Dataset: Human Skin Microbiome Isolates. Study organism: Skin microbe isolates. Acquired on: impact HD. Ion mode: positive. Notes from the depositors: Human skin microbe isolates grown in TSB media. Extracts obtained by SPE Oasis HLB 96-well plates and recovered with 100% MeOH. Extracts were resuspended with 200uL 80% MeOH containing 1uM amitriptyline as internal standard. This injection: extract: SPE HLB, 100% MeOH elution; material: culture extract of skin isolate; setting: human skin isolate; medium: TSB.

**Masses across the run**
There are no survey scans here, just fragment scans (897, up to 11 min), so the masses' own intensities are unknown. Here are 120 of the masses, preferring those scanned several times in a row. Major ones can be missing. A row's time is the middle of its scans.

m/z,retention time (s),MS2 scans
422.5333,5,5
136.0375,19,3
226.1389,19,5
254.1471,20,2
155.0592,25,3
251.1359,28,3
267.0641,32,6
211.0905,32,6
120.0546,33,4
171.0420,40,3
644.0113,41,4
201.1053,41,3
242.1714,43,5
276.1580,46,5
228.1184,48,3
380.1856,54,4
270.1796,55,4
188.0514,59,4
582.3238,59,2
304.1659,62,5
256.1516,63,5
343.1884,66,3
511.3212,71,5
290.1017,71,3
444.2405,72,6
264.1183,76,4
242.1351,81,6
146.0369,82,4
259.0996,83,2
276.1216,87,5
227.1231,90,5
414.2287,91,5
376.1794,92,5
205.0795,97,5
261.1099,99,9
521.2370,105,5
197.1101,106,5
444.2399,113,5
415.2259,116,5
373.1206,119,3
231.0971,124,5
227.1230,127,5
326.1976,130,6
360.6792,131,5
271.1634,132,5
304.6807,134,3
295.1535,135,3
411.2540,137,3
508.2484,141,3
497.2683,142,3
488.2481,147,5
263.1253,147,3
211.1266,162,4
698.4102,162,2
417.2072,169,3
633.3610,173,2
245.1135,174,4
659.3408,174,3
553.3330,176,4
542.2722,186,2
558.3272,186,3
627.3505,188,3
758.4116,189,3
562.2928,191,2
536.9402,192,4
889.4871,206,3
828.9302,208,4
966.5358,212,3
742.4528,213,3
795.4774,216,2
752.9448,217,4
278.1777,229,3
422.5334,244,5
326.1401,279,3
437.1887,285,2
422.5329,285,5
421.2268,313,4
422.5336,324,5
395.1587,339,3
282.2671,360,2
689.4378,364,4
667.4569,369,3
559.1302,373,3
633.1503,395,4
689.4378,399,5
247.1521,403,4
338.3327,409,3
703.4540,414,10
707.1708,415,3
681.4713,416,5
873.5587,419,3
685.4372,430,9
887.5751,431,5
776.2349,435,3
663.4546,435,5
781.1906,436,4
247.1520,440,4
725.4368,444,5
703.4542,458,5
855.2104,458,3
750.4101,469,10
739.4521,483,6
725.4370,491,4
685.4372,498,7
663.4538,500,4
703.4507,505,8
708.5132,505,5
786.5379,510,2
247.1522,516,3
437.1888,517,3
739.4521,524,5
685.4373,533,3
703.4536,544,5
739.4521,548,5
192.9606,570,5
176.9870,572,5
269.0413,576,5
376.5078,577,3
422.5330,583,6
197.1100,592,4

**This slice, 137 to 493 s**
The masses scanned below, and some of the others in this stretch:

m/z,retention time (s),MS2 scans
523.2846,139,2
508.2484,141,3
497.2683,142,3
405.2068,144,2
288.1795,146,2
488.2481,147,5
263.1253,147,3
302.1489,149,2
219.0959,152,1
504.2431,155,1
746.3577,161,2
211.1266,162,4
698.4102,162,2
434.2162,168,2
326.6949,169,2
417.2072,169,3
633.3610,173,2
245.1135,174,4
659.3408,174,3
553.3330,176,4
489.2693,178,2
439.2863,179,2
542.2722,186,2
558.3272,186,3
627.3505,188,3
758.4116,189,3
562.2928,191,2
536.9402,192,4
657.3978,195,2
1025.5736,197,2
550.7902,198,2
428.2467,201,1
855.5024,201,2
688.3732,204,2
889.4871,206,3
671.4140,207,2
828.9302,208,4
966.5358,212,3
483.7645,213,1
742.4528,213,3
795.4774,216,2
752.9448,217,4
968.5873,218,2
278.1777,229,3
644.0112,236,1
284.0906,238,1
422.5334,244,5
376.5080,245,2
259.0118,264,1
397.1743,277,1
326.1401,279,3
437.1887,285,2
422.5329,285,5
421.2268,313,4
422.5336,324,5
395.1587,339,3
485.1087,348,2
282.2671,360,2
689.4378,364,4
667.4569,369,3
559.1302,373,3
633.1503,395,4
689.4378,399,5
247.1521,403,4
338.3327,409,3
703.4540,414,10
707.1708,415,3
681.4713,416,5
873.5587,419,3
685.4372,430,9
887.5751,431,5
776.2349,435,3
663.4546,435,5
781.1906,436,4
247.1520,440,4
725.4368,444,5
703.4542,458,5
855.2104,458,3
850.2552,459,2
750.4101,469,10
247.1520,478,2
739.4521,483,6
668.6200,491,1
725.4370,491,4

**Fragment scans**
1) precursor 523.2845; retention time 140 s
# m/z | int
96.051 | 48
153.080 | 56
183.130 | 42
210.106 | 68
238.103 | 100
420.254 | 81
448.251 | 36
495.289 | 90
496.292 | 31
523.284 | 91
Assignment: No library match. Formula: undetermined. Precursor loses CO to 495.289, C2H5NO2 to 448.251.

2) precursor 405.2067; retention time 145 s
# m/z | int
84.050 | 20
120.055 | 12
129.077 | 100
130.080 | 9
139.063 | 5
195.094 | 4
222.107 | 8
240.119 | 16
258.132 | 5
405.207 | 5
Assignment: Likely magnesium adduct ion: MgC14H34N2O8Na+. Estimated probability 0.58.

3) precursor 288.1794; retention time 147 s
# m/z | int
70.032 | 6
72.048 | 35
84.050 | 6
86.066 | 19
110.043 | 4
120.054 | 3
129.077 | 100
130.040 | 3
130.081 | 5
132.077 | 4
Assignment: Likely magnesium adduct ion: MgC13H28O5+. Estimated probability 0.64.

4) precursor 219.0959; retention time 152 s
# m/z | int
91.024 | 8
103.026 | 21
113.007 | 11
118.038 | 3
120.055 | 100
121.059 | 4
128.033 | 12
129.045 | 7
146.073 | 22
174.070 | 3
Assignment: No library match. Formula: undetermined. Precursor loses C3H9NO2 to 128.033. By mass alone: 129.045 C8H5N2+.

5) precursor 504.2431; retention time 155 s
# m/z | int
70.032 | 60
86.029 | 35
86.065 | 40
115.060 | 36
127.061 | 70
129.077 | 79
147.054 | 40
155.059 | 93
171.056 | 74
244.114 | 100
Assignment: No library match. Formula: undetermined.

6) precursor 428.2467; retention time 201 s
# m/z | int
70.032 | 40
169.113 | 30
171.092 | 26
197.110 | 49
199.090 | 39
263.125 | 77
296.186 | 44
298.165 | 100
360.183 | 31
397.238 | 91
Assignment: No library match. Formula: undetermined. Precursor loses C5H8 to 360.183. By mass alone: 171.092 C11H11N2+.

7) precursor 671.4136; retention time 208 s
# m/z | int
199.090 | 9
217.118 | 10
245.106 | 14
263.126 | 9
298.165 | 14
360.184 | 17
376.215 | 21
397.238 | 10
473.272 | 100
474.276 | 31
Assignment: Ion formula probably C35H55N6O7+. This spectrum alone may not be enough to confirm it. Estimated probability 0.73.
Peak assignments:
- 217.118 C9H17N2O4+
- 298.165 C15H24NO5+
- 360.184 C23H24N2O2+•
- 376.215 C24H28N2O2+•
- 397.238 C25H33O4+
- 473.272 C20H37N6O7+

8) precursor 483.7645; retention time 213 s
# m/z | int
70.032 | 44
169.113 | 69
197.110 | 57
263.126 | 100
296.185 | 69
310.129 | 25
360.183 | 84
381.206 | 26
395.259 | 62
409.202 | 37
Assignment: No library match. Formula: undetermined.

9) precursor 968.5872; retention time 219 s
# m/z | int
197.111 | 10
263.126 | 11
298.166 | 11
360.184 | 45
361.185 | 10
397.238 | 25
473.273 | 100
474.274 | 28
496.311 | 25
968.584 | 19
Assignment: Ion formula probably C49H78N9O11+. A better scan would help confirm this. Estimated probability 0.67.
Peak assignments:
- 263.126 C11H15N6O2+
- 360.184 C9H26N7O8+
- 496.311 C23H46NO10+
- 968.584 precursor
Possible structures for C49H77N9O11 [M+H]+ (probability):
- CC(C)CC(NC(=O)C(Cc1ccccc1)NC(=O)C1CCCN1C(=O)C1CCCN1C(=O)C(NC(=O)C(NC(=O)C(NC(=O)C1CCCN1C(=O)C(N)C(C)O)C(C)C)C(C)C)C(C)C)C(=O)O (0.24)
- none of these (0.76)

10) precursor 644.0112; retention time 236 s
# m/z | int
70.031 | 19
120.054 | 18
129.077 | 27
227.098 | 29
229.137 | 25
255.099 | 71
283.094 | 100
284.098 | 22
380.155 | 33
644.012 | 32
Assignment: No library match. Formula: undetermined.

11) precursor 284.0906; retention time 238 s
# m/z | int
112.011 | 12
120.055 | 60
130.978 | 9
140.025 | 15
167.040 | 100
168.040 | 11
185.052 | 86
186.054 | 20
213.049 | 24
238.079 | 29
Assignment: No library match. Formula: undetermined. By mass alone: 120.055 C6H6N3+.

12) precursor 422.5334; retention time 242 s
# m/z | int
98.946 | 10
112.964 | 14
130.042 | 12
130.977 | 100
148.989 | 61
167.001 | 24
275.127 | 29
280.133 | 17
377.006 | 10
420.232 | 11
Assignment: Reads as inorganic or metal-containing ion. A better scan would help confirm this. Estimated probability 0.78.

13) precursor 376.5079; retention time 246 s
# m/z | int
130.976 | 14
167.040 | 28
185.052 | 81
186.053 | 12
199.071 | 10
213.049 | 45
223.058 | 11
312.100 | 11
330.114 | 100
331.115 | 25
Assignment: Reads as inorganic or metal-containing ion. A better scan would help confirm this. Estimated probability 0.77.

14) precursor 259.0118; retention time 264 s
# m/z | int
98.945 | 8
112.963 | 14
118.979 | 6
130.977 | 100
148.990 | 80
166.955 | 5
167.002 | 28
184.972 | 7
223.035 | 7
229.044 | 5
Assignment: Reads as inorganic or metal-containing ion. A better scan would help confirm this. Estimated probability 0.66.

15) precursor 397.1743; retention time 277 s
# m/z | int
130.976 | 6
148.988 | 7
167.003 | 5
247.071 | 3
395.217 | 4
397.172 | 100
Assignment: Ion formula probably C20H26N2NaO5+. A better scan would help confirm this.

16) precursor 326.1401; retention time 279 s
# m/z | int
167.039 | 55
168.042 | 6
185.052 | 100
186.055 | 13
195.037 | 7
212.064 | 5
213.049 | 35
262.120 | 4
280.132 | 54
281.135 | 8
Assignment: Ion formula probably C19H20NO4+. Much of the strong signal is not assigned to this ion.

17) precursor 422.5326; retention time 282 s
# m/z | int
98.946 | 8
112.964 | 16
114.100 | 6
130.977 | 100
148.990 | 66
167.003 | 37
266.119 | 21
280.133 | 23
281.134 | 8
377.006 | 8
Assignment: Reads as inorganic or metal-containing ion. A better scan would help confirm this. Estimated probability 0.78.

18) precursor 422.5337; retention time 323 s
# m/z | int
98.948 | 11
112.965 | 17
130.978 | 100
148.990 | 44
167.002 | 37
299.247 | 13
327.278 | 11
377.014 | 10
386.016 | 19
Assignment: Reads as inorganic or metal-containing ion. Estimated probability 0.80.

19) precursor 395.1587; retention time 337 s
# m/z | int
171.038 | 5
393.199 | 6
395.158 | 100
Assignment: Ion formula probably C20H24N2NaO5+. A better scan would help confirm this.

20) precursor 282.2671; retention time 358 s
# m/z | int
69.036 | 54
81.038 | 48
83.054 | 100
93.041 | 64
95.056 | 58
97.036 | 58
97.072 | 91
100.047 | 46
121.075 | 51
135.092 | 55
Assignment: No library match. Formula: undetermined.

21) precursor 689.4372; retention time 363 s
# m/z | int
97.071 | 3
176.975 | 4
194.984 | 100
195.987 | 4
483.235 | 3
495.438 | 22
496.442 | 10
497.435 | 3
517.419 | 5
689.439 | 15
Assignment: Ion formula probably C34H67NaO10P+.
Peak assignments:
- 495.438 C29H60NaO4+
- 689.439 precursor

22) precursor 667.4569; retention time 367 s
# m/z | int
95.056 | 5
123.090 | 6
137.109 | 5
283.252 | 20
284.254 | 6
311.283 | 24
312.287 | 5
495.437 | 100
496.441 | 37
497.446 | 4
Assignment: Ion formula probably C34H68O10P+. A better scan would help confirm this.

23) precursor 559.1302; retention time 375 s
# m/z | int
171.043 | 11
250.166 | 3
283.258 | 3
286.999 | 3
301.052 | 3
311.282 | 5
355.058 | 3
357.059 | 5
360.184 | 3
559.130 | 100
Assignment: Ion formula probably C26H25ClN6NaO3S+. A better scan would help confirm this. Estimated probability 0.69.
Peak assignments:
- 250.166 C12H20N5O+
- 357.059 C22H13O3S+
- 360.184 C23H24N2O2+•
- 559.130 precursor
Possible structures for C26H25ClN6O3S [M+Na]+ (probability):
- N#CCCN(C1CCCC1)S(=O)(=O)c1ccc(Nc2ncc3c(n2)-c2ccc(Cl)cc2NC(=O)C3)cc1 (0.08)
- [C-]#[N+]CCN(C1CCCC1)S(=O)(=O)c1ccc(Nc2ncc3c(n2)-c2ccc(Cl)cc2NC(=O)C3)cc1 (0.03)
- none of these (0.89)

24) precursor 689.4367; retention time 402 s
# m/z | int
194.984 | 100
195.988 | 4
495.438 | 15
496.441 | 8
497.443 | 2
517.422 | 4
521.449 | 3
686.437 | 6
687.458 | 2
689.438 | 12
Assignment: Ion formula probably C34H67NaO10P+. Estimated probability 0.64.
Peak assignments:
- 495.438 C29H60NaO4+
- 689.438 precursor

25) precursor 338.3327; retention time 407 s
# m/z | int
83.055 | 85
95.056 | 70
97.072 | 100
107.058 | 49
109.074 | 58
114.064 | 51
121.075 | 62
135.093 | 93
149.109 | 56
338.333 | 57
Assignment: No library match. Formula: undetermined.

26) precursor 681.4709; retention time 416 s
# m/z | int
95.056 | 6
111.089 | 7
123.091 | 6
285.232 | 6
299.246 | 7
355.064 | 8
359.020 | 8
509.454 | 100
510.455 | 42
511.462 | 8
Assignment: Ion formula C35H70O10P+; adduct and structure open.

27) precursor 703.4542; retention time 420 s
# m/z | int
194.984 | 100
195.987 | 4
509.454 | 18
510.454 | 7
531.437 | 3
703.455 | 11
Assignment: Ion formula probably C35H69NaO10P+.
Peak assignments:
- 509.454 C30H62NaO4+
- 703.455 precursor

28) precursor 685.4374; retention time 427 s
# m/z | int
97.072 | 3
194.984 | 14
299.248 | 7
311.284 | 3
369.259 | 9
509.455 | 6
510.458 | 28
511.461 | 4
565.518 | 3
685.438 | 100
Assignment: Ion formula probably C37H67O7P2+. A better scan would help confirm this.

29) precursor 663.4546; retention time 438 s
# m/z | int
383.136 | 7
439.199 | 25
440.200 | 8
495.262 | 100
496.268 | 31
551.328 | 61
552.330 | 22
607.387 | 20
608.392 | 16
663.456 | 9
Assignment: Ion formula C42H64O4P+; adduct and structure open. A better scan would help confirm this.

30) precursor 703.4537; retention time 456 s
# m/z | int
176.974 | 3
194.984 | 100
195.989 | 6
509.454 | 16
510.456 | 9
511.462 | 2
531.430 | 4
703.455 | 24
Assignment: Ion formula probably C35H69NaO10P+.
Peak assignments:
- 509.454 C30H62NaO4+
- 703.455 precursor

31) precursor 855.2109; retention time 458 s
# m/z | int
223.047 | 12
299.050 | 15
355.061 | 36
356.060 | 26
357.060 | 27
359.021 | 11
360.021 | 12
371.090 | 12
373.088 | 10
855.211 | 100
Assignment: Ion formula probably C42H40NaO18+. A better scan would help confirm this. Estimated probability 0.77.
Peak assignments:
- 357.060 C18H13O8+
- 359.021 C11H12NaO12+
- 371.090 C21H16NaO5+
- 373.088 C17H18NaO8+
- 855.211 precursor

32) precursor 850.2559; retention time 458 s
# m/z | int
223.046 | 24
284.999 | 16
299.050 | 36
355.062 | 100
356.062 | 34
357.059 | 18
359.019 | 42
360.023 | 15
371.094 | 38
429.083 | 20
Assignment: Ion formula probably C42H44NO18+. This ion alone may not settle the call. Estimated probability 0.78.
Peak assignments:
- 356.062 C14H14NO10+
- 429.083 C21H17O10+

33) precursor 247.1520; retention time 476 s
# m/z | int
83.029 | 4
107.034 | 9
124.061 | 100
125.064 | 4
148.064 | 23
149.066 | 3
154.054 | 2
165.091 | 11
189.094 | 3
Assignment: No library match. Formula: undetermined. By mass alone: 107.034 C3H7O4+.

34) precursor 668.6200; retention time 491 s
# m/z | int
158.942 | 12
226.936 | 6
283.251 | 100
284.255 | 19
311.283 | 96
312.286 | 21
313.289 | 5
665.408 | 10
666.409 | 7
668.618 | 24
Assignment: Ion formula probably C41H82NO5+. This spectrum alone may not be enough to confirm it. Estimated probability 0.73.

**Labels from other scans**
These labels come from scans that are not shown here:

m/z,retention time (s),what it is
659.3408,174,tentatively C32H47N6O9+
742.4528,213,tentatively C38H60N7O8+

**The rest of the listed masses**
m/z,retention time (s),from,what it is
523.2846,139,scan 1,not assigned
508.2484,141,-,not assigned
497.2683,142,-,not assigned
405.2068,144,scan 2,probably a magnesium adduct ion
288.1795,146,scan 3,probably a magnesium adduct ion
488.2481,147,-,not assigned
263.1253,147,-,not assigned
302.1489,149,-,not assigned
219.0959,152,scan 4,not assigned
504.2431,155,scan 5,not assigned
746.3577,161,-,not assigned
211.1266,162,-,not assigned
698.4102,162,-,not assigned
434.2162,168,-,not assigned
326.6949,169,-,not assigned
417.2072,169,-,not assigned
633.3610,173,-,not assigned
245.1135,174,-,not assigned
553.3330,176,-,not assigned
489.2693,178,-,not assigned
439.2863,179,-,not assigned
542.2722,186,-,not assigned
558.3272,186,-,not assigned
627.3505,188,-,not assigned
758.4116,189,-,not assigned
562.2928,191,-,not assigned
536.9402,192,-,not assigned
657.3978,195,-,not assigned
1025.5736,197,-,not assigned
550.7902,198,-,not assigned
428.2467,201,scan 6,not assigned
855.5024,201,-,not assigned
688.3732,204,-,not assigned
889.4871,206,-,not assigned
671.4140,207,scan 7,tentatively C35H55N6O7+
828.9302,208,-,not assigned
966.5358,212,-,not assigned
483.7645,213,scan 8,not assigned
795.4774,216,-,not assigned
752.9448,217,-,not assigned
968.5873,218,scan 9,tentatively C49H78N9O11+
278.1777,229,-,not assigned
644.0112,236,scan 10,not assigned
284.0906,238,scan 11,not assigned
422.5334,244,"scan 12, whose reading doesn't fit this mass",not assigned
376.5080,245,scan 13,probably an inorganic or metal-containing ion
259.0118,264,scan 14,probably an inorganic or metal-containing ion
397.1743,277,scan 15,tentatively C20H26N2NaO5+
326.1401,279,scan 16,tentatively C19H20NO4+ (the spectrum may be mixed)
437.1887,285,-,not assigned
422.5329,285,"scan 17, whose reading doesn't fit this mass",not assigned
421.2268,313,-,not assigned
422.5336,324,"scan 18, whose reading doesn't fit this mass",not assigned
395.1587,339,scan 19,tentatively C20H24N2NaO5+
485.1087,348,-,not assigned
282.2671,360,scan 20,not assigned
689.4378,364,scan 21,tentatively C34H67NaO10P+
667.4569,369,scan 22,tentatively C34H68O10P+
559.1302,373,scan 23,tentatively C26H25ClN6NaO3S+
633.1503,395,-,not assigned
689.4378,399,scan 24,tentatively C34H67NaO10P+
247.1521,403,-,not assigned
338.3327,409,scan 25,not assigned
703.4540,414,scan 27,tentatively C35H69NaO10P+
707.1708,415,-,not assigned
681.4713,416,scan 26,probably C35H70O10P+
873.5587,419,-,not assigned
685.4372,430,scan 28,tentatively C37H67O7P2+
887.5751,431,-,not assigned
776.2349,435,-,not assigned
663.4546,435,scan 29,probably C42H64O4P+
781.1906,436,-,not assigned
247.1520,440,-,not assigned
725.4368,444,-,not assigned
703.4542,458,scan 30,tentatively C35H69NaO10P+
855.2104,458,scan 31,tentatively C42H40NaO18+
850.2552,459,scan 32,tentatively C42H44NO18+
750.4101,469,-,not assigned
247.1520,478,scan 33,not assigned
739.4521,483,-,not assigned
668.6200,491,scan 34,tentatively C41H82NO5+
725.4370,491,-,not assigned